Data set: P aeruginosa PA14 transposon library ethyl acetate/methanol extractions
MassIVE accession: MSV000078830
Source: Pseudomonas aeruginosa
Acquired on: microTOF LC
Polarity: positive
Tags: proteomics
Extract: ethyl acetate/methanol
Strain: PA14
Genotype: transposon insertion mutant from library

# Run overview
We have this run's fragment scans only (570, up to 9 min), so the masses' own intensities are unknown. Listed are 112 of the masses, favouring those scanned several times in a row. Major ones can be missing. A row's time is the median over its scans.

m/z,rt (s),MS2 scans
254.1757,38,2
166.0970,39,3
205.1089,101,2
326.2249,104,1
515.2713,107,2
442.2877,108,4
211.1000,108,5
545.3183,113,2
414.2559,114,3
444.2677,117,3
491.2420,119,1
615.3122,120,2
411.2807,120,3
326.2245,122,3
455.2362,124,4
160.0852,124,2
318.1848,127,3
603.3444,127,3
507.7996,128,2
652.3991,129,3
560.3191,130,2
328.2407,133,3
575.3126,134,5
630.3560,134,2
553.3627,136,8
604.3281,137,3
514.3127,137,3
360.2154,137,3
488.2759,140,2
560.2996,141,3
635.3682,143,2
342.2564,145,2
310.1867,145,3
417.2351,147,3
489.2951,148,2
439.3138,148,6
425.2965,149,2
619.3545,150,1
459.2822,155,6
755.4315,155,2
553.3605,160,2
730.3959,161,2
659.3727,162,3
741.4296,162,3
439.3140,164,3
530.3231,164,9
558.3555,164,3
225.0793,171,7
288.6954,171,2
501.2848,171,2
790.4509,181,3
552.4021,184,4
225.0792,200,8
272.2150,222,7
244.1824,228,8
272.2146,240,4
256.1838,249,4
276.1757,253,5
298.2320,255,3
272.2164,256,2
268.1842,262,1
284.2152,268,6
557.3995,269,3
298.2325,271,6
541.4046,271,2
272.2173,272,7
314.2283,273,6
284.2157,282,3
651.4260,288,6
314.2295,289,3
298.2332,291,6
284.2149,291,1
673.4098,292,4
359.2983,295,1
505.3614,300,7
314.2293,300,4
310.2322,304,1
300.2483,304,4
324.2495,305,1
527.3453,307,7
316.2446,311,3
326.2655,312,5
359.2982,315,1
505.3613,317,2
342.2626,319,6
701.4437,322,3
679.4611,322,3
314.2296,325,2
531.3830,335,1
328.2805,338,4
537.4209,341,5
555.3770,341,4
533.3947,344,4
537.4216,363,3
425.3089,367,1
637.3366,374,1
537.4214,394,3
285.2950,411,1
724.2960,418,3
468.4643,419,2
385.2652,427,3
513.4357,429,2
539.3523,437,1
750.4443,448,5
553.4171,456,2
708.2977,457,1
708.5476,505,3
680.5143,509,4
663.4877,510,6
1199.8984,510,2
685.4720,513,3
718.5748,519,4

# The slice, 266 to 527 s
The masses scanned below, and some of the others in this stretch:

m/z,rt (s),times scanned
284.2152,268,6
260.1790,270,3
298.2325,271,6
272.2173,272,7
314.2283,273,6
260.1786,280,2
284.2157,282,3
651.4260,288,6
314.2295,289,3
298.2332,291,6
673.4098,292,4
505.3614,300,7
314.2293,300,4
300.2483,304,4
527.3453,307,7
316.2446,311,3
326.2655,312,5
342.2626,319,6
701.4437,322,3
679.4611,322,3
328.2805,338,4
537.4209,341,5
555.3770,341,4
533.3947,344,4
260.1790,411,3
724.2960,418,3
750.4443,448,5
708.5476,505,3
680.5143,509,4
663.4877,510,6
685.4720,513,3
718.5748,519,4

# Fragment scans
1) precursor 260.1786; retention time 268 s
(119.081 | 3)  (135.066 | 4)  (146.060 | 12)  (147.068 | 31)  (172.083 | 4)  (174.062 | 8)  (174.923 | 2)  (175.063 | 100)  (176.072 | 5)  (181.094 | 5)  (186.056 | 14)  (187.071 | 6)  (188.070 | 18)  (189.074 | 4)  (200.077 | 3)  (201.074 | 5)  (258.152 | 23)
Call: Reads as calcium adduct ion (CaC11H28N2O2+). (p = 0.64)

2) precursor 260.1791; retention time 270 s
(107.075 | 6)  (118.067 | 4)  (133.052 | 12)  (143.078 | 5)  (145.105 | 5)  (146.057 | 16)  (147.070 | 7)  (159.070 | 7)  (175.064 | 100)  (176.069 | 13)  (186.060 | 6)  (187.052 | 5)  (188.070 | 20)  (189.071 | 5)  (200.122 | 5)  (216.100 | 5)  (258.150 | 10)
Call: Reads as calcium adduct ion (CaC11H28N2O2+). (p = 0.64)

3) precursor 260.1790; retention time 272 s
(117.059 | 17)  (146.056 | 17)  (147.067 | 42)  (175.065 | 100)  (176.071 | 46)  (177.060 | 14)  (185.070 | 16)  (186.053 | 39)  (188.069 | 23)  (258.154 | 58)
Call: Reads as calcium adduct ion (CaC11H28N2O2+). (p = 0.64)

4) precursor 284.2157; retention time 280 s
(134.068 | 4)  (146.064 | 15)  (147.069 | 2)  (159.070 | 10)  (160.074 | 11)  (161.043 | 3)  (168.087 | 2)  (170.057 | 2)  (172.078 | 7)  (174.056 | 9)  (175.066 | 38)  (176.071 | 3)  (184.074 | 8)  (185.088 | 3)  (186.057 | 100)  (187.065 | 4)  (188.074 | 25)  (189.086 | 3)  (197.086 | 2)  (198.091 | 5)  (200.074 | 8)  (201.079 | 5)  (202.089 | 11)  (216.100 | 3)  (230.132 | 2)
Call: Reads as calcium adduct ion (CaC14H32N2O+). (p = 0.84)

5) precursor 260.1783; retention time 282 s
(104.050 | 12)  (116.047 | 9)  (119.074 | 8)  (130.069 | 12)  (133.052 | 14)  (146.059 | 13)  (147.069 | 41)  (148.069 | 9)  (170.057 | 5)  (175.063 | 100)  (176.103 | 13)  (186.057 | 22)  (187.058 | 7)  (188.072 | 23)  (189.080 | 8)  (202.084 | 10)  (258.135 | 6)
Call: Reads as calcium adduct ion (CaC11H28N2O2+). (p = 0.57)

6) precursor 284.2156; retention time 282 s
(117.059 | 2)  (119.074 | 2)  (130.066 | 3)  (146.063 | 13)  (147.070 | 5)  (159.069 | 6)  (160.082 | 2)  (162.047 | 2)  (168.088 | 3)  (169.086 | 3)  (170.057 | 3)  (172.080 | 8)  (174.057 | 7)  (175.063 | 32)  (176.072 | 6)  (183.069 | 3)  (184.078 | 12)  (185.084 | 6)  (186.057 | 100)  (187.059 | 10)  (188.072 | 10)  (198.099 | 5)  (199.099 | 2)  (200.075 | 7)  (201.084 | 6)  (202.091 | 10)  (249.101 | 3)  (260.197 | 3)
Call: Reads as calcium adduct ion (CaC14H32N2O+). (p = 0.84)

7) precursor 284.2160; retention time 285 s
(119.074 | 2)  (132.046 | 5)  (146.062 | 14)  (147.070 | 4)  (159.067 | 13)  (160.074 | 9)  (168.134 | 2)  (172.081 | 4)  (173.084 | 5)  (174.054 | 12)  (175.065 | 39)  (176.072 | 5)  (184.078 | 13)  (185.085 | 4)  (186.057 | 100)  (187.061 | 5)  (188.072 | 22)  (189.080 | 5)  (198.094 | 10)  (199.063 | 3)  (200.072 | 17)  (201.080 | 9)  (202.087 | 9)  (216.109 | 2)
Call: Reads as calcium adduct ion (CaC14H32N2O+). (p = 0.84)

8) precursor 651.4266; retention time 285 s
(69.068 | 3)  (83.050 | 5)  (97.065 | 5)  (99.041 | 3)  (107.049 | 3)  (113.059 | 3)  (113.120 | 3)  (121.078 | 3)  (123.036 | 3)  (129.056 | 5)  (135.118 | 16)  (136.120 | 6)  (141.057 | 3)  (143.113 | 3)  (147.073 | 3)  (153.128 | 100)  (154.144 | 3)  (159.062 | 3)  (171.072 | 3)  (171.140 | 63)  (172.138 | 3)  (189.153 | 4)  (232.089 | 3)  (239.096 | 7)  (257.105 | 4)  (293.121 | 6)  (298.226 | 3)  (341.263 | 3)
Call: Tentative composition C33H63O12+. (p = 0.51).
Peak assignments: 83.050: C5H7O+; 97.065: C6H9O+; 129.056: C6H9O3+; 135.118: C10H15+; 153.128: C10H17O+; 171.140: C10H19O2+; 293.121: C12H21O8+

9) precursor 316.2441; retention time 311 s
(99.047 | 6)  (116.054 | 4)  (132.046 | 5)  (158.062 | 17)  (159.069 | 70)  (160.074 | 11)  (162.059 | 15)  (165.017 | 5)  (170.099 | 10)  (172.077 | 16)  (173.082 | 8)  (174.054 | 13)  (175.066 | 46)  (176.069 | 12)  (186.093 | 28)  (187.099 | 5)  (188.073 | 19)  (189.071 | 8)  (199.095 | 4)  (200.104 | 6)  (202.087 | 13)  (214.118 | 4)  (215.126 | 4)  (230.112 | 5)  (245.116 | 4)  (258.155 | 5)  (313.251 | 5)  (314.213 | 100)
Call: Reads as calcium adduct ion (CaC15H36N2O2+). This scan alone may not settle the call. (p = 0.77)

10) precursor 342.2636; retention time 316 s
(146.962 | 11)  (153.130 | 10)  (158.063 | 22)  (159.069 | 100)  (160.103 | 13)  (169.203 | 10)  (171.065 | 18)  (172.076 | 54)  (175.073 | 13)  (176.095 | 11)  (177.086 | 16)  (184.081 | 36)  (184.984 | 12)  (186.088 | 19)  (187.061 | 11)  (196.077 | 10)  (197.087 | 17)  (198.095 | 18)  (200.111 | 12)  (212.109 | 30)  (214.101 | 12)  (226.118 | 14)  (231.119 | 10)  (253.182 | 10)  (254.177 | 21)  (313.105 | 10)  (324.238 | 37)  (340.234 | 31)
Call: Tentative composition C19H36NO4+.

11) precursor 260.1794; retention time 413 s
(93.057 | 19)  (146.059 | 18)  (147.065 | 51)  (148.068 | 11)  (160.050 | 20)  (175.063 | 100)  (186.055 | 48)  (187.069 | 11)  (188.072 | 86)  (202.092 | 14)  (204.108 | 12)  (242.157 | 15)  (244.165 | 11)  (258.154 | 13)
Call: Reads as calcium adduct ion (CaC11H28N2O2+). (p = 0.64)

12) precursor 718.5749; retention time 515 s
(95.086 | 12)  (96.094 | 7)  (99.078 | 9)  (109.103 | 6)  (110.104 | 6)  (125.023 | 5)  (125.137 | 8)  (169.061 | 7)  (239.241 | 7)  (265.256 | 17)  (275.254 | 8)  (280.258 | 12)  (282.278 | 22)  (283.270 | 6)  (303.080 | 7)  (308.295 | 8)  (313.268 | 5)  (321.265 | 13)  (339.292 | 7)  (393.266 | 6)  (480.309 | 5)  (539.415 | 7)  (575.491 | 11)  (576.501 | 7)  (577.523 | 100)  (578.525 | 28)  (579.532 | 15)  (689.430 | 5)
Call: Tentative composition C40H81NO7P+. This scan alone may not settle the call. (p = 0.75).
Peak assignments: 95.086: C7H11+; 109.103: C8H13+; 125.023: C6H5O3+; 169.061: C5H14O4P+; 282.278: C18H36NO+; 308.295: C20H38NO+; 480.309: C23H47NO7P+; 577.523: C37H69O4+

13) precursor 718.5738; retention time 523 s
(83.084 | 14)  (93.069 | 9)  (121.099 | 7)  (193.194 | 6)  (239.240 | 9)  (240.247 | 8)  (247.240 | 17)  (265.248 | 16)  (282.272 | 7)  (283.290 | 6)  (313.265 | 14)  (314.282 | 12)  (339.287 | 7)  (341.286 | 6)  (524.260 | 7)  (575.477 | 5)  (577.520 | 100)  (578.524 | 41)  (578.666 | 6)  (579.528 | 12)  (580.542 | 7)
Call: Tentative composition C40H81NO7P+. This scan alone may not settle the call. (p = 0.71).
Peak assignments: 83.084: C6H11+; 93.069: C7H9+; 193.194: C14H25+; 247.240: C18H31+; 339.287: C21H39O3+; 341.286: C24H37O+; 575.477: C33H68O5P+; 577.520: C37H69O4+

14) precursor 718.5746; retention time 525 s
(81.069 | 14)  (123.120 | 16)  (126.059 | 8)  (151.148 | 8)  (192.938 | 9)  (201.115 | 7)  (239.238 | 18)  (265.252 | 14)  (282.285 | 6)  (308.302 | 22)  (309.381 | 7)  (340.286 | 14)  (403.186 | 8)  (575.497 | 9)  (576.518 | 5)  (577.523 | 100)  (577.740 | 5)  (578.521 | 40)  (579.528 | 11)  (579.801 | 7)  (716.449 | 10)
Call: Tentative composition C40H81NO7P+. This scan alone may not settle the call. (p = 0.77).
Peak assignments: 81.069: C6H9+; 151.148: C11H19+; 239.238: C16H31O+; 265.252: C18H33O+; 340.286: C20H38NO3+; 577.523: C37H69O4+

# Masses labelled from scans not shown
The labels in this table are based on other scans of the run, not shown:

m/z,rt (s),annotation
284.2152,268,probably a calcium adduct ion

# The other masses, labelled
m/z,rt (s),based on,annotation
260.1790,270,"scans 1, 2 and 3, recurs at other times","probably a calcium adduct ion (perhaps background, or a peak's tail)"
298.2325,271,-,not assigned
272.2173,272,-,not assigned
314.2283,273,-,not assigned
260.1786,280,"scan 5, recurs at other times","probably a calcium adduct ion (perhaps background, or a peak's tail)"
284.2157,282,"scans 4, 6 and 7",probably a calcium adduct ion
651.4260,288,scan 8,tentatively C33H63O12+
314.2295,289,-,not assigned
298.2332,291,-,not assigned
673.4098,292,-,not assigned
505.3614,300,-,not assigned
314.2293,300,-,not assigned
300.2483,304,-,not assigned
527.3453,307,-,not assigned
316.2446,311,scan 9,probably a calcium adduct ion
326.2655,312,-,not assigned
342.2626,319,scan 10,tentatively C19H36NO4+
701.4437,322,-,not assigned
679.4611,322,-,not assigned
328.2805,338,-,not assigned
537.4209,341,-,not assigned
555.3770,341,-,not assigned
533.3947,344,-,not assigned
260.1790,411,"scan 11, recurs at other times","probably a calcium adduct ion (perhaps background, or a peak's tail)"
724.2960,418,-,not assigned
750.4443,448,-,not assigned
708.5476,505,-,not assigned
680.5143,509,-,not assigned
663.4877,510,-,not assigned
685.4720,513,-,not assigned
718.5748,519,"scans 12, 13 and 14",tentatively C40H81NO7P+